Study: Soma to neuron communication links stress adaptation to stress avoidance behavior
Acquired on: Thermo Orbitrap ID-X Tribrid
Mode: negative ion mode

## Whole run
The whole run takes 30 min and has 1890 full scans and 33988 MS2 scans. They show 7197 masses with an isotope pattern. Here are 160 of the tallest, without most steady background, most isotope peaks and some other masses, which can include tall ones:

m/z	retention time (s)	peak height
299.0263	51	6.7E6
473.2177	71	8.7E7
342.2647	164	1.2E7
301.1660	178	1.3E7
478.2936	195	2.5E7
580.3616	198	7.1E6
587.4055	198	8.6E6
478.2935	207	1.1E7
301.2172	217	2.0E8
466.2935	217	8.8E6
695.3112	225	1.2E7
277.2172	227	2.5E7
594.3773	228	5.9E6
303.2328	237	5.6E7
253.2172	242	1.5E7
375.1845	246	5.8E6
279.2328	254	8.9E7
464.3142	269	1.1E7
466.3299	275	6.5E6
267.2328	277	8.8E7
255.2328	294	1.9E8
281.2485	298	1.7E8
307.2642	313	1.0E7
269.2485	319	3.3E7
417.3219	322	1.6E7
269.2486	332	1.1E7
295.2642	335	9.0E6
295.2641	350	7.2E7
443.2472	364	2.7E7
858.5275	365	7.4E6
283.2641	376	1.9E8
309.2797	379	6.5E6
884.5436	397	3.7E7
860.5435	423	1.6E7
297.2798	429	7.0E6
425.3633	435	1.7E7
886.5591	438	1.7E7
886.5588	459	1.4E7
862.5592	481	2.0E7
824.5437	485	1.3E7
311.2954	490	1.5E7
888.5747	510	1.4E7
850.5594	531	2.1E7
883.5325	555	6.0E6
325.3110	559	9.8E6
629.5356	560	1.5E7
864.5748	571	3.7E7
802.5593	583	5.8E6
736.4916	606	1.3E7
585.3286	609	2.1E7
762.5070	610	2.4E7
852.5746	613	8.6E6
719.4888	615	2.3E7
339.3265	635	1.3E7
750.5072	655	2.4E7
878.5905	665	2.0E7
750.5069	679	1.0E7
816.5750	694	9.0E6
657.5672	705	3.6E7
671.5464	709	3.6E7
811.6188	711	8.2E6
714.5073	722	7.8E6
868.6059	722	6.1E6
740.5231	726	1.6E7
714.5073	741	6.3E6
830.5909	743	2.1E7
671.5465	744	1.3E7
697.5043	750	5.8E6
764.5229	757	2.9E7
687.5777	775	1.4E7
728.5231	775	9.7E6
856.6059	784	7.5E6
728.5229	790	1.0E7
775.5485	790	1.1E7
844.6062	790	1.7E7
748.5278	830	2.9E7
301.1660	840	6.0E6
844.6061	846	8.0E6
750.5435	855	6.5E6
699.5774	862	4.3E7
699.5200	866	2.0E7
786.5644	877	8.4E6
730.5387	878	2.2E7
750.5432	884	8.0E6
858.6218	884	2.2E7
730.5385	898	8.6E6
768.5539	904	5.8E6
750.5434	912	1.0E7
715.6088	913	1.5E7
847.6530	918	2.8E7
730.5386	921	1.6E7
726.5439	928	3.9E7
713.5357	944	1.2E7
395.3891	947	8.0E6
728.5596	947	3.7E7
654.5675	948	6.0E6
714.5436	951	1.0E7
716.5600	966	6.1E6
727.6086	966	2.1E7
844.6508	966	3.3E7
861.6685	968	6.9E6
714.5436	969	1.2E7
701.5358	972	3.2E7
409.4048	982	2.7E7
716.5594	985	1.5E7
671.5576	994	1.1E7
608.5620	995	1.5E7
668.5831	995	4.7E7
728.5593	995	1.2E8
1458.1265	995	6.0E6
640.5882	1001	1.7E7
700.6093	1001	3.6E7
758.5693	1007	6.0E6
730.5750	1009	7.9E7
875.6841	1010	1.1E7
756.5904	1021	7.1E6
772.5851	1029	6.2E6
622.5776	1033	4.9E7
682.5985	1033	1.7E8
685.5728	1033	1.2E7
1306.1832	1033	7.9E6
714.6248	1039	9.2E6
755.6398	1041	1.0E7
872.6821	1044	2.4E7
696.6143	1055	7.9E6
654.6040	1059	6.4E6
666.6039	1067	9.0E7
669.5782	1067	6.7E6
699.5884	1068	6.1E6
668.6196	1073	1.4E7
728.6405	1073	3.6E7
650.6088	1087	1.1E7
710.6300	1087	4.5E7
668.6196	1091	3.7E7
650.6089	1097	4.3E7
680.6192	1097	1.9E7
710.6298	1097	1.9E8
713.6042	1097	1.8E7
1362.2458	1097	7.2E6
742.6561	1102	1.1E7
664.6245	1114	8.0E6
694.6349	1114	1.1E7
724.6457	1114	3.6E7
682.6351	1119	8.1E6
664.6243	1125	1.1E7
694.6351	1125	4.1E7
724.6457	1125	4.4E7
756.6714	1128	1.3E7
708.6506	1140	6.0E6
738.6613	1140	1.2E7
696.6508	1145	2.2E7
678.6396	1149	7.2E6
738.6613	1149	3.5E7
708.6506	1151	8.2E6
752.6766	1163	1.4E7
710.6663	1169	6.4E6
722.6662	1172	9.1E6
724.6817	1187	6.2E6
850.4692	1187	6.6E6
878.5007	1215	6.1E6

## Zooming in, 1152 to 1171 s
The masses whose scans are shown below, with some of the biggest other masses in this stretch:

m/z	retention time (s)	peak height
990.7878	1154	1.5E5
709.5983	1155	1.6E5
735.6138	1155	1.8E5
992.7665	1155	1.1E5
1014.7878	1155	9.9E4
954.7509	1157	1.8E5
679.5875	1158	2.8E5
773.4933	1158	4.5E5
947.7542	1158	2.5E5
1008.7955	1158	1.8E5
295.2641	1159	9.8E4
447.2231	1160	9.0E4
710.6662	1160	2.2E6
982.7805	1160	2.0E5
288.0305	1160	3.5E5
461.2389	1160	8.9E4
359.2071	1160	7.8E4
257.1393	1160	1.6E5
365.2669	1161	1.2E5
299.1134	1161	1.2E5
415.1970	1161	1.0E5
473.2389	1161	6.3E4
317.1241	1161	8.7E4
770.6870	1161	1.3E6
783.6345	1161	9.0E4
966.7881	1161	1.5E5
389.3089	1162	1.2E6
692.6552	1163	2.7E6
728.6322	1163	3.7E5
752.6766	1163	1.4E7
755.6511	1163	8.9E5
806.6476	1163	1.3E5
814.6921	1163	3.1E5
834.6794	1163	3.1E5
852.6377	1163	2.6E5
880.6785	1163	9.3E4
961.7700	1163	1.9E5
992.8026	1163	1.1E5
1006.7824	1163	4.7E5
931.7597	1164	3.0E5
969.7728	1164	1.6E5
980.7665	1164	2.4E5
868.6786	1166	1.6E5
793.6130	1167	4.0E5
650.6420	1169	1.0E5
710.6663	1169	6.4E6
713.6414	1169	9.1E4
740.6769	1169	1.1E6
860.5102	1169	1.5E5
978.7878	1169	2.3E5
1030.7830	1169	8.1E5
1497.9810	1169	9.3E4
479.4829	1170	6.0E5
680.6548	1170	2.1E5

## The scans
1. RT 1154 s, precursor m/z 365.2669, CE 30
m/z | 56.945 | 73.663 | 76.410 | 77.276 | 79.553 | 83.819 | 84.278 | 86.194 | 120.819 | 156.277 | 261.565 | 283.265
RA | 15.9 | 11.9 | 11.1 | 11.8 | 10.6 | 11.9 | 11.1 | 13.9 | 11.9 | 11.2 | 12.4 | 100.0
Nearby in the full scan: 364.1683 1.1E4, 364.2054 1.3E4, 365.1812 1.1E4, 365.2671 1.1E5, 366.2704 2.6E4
Ion formula probably C20H38NaO4-. Another ion of the same compound would help confirm this. Some main peaks are unassigned, so the spectrum may be mixed.

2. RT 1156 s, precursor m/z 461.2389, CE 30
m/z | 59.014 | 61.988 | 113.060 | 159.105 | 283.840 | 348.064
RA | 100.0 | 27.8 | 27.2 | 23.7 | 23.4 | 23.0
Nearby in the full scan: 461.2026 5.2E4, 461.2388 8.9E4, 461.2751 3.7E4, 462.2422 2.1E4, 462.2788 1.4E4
Ion formula probably C22H37O10-. (p = 0.66) The spectrum may be mixed.
Peak formulas, by exact mass: 59.014: C2H3O2-; 113.060: C6H9O2-

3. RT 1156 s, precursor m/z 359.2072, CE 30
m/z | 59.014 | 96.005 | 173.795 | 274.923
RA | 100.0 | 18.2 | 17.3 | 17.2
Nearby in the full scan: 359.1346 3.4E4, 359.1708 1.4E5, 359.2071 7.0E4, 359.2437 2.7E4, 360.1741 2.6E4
Ion formula probably C18H31O7-. (p = 0.81) The spectrum may be mixed.
Peak formulas, by exact mass: 59.014: C2H3O2-

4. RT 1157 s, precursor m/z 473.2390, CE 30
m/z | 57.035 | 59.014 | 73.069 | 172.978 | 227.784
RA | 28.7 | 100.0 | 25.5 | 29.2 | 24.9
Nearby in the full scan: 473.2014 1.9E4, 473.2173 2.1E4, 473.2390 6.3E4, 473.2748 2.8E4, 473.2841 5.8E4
Candidate ion formulas, none certain: C23H37O10-, score 0.57. Under C23H37O10-: fragment formulas: 59.014 C2H3O2-, 57.035 C3H5O-. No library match. The spectrum may be mixed.

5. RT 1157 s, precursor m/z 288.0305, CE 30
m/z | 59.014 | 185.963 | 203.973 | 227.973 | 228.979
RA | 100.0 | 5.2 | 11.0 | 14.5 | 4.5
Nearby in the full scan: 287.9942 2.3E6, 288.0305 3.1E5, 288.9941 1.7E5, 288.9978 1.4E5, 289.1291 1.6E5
Candidate ion formulas, none certain: C11H12Cl2N3O2-, score 0.27. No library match. The spectrum may be mixed.

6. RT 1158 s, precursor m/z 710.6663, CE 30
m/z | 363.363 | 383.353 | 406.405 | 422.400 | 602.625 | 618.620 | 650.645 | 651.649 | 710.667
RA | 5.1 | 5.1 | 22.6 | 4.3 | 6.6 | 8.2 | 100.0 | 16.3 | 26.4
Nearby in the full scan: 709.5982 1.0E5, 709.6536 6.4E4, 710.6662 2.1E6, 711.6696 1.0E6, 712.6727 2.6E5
Composition C44H88NO5-; not identified further. (p = 1.00).
Peak formulas, by exact mass: 363.363: C25H47O-; 383.353: C24H47O3-; 406.405: C27H52NO-; 422.400: C27H52NO2-; 602.625: C41H80NO- loss of C3H8O4; 618.620: C41H80NO2- loss of C3H8O3; 650.645: C42H84NO3- loss of C2H4O2; 710.667: C44H88NO5- precursor

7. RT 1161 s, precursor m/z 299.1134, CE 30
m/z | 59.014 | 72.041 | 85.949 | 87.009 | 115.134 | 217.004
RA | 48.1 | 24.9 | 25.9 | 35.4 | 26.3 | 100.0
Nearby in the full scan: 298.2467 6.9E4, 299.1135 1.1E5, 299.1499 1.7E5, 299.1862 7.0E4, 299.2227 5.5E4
Ion formula probably C14H19O7-. This scan alone may not settle the call. The spectrum may be mixed.

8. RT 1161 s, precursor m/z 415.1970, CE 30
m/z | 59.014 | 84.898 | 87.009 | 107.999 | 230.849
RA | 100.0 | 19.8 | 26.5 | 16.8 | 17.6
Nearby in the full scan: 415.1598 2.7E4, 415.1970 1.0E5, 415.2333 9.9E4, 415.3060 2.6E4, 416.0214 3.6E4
Composition C20H31O9-; not identified further. This scan alone may not settle the call. (p = 0.94) The spectrum may be mixed.
Peak formulas, by exact mass: 59.014: C2H3O2-; 87.009: C3H3O3-

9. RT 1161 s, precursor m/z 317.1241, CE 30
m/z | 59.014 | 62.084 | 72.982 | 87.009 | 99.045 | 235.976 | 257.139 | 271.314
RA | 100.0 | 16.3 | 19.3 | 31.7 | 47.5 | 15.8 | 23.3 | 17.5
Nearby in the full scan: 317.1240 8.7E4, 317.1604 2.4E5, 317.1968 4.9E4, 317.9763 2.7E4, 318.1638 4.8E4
Composition C14H21O8-; not identified further. This scan alone may not settle the call. (p = 0.90) The spectrum may be mixed.
Peak formulas, by exact mass: 59.014: C2H3O2-; 87.009: C3H3O3-; 99.045: C5H7O2-

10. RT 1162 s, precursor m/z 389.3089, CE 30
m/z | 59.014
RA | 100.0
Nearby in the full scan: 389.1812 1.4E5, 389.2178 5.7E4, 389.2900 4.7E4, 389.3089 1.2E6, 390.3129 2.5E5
Candidate ion formulas, none certain: C22H45O3S-, score 0.42. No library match.

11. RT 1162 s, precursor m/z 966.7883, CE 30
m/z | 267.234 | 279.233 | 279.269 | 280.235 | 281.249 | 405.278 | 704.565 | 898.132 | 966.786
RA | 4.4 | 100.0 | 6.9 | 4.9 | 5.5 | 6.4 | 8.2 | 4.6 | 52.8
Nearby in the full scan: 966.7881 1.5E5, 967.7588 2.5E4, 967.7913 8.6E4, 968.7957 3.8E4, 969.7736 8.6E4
Tentatively CCCCCC=CCC=CCCCCCCCC(=O)OC(COCCCCCCCCCCCCCCCCCC)COP(=O)(O)OCCNC(=O)CCCCCCCCCCCCCCC or a related isomer (C57H110NO8P, [M-H]-). (p = 0.52).
Possible structures for C57H110NO8P [M-H]- (probability): CCCCCC=CCC=CCCCCCCCC(=O)OC(COCCCCCCCCCCCCCCCCCC)COP(=O)(O)OCCNC(=O)CCCCCCCCCCCCCCC 0.28; CCCCCCC=CC=CCCCCCCCC(=O)OC(COCCCCCCCCCCCCCCCC)COP(=O)(O)OCCNC(=O)CCCCCCCCCCCCCCCCC 0.04; CCCCCC=CCC=CCCCCCCCC(=O)OC(COCCCCCCCCCCCCCCCCCCCC)COP(=O)(O)OCCNC(=O)CCCCCCCCCCCCC 0.03; none of these 0.65
Peak formulas, by exact mass: 267.234: C17H31O2-; 279.233: C18H31O2-; 279.269: C19H35O-; 281.249: C18H33O2-; 405.278: C21H42O5P-; 966.786: C57H109NO8P- precursor

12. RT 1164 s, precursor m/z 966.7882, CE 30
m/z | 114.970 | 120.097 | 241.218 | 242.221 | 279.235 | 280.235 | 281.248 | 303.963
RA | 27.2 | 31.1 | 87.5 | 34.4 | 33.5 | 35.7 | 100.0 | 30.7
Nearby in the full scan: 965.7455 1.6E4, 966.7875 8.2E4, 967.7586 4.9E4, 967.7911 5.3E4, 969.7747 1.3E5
Composition C57H109NO8P-; not identified further. This scan alone may not settle the call.

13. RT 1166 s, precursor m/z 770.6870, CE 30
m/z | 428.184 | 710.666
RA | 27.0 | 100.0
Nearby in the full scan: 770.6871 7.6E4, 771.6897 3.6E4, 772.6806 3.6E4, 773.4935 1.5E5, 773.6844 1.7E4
Ion formula probably C46H92NO7-. (p = 0.87). Class: Sphingolipids. This scan alone may not settle the call.
Peak formulas, by exact mass: 710.666: C44H88NO5- loss of C2H4O2

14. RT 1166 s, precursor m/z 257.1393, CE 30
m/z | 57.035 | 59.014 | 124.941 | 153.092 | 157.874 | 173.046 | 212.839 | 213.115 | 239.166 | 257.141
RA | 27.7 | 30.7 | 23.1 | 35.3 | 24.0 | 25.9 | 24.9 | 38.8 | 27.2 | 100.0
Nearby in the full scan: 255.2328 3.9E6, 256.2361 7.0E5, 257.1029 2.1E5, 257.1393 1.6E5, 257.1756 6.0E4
Composition C13H21O5-; not identified further. This scan alone may not settle the call. The spectrum may be mixed.

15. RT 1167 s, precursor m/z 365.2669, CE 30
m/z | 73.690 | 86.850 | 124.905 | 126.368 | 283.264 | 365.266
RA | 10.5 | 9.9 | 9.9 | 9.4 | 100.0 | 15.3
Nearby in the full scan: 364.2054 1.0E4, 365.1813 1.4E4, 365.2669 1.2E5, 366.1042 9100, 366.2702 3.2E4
Ion formula probably C20H38NaO4-. Another ion of the same compound would help confirm this. (p = 0.83).
Peak formulas, by exact mass: 283.264: C18H35O2- loss of C2H3NaO2; 365.266: C20H38NaO4- precursor

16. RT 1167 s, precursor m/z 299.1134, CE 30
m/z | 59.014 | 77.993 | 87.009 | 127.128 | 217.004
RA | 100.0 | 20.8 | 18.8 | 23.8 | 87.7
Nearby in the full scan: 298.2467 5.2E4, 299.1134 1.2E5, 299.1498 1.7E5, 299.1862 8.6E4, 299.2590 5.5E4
Ion formula probably C14H19O7-. The spectrum may be mixed.

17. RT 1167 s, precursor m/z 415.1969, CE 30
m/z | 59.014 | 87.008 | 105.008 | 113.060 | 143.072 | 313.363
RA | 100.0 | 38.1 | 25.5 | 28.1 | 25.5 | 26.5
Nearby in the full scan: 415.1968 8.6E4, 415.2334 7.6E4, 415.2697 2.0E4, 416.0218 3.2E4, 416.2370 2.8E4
Composition C20H31O9-; not identified further. This scan alone may not settle the call. (p = 0.94) The spectrum may be mixed.
Peak formulas, by exact mass: 59.014: C2H3O2-; 87.008: C3H3O3-; 113.060: C6H9O2-; 143.072: C7H11O3-

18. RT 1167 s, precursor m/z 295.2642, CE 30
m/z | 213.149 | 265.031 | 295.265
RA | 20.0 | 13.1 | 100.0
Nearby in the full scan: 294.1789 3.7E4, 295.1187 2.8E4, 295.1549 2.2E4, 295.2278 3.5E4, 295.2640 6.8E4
Ion formula probably C19H35O2-. Possibly formed in the source. The spectrum may be mixed.

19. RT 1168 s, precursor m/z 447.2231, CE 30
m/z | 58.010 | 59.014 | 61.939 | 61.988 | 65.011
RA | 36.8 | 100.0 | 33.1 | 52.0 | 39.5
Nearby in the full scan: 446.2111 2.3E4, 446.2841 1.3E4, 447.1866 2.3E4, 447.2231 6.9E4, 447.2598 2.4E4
Ion formula probably C21H35O10-. Some main peaks are unassigned, so the spectrum may be mixed. The spectrum may be mixed.

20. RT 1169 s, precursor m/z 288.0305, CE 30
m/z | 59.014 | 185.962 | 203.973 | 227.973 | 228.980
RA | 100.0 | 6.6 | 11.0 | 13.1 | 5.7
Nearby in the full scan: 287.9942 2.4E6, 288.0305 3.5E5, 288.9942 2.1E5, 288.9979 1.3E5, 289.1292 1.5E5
Candidate ion formulas, none certain: C7H15NO7PS-, score 0.08. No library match. The spectrum may be mixed.

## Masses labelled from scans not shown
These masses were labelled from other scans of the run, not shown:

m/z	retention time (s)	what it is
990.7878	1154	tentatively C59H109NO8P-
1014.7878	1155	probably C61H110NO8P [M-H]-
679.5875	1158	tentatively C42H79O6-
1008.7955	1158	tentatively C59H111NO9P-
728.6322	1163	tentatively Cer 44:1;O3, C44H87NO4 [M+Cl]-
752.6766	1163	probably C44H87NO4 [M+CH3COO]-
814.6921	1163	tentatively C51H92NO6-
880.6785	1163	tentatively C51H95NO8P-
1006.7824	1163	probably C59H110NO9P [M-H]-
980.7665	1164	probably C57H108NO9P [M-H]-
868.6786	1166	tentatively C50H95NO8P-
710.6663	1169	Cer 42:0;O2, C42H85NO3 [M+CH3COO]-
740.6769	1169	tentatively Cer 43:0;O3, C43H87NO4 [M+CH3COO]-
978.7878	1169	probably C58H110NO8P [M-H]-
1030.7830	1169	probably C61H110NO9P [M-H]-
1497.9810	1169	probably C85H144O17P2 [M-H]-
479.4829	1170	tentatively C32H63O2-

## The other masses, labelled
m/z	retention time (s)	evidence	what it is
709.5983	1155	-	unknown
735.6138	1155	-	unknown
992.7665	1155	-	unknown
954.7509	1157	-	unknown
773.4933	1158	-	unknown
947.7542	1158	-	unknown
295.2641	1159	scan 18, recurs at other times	tentatively C19H35O2- (the spectrum may be mixed) (perhaps background, or a peak's tail)
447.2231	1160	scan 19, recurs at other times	tentatively C21H35O10- (the spectrum may be mixed) (perhaps background, or a peak's tail)
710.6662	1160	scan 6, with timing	C44H88NO5-, probably an in-source fragment of the molecule that gives 770.6870 (tentatively C46H92NO7-)
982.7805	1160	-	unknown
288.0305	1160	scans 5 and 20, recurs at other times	unknown (perhaps background, or a peak's tail)
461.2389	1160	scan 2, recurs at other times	tentatively C22H37O10- (the spectrum may be mixed) (perhaps background, or a peak's tail)
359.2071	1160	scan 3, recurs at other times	tentatively C18H31O7- (the spectrum may be mixed) (perhaps background, or a peak's tail)
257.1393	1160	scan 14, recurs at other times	probably C13H21O5- (the spectrum may be mixed) (perhaps background, or a peak's tail)
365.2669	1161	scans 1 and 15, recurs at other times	tentatively C20H38NaO4- (the spectrum may be mixed) (perhaps background, or a peak's tail)
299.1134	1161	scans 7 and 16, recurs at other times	tentatively C14H19O7- (the spectrum may be mixed) (perhaps background, or a peak's tail)
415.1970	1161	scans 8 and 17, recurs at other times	probably C20H31O9- (the spectrum may be mixed) (perhaps background, or a peak's tail)
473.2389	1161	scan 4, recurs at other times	unknown (perhaps background, or a peak's tail)
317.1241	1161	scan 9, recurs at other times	probably C14H21O8- (the spectrum may be mixed) (perhaps background, or a peak's tail)
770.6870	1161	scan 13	tentatively C46H92NO7-
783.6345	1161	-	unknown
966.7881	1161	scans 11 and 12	tentatively CCCCCC=CCC=CCCCCCCCC(=O)OC(COCCCCCCCCCCCCCCCCCC)COP(=O)(O)OCCNC(=O)CCCCCCCCCCCCCCC or an isomer, C57H110NO8P [M-H]-
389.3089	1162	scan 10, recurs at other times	unknown (perhaps background, or a peak's tail)
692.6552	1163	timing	probably [M-H]- of the molecule that gives 728.6322 (tentatively Cer 44:1;O3)
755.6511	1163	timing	probably [M+NO3]- of the molecule that gives 728.6322 (tentatively Cer 44:1;O3)
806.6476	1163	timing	probably [M+CF3COO]- of the molecule that gives 728.6322 (tentatively Cer 44:1;O3)
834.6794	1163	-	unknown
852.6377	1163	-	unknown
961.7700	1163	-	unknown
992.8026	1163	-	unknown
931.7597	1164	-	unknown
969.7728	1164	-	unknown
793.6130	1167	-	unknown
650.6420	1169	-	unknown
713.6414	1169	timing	probably [M+NO3]- of the molecule that gives 710.6663 (Cer 42:0;O2)
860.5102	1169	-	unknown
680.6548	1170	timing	probably [M-H]- of the molecule that gives 740.6769 (tentatively Cer 43:0;O3)

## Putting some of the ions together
- At 1163 s, 4 masses probably come from one molecule, tentatively Cer 44:1;O3 (C44H87NO4): 728.6322 [M+Cl]-, 692.6552 [M-H]-, 755.6511 [M+NO3]- and 806.6476 [M+CF3COO]-.
- At 1169 s, 2 masses probably come from one molecule, Cer 42:0;O2 (C42H85NO3): 710.6663 [M+CH3COO]- and 713.6414 [M+NO3]-.
- At 1169 s, 2 masses probably come from one molecule, tentatively Cer 43:0;O3 (C43H87NO4): 740.6769 [M+CH3COO]- and 680.6548 [M-H]-.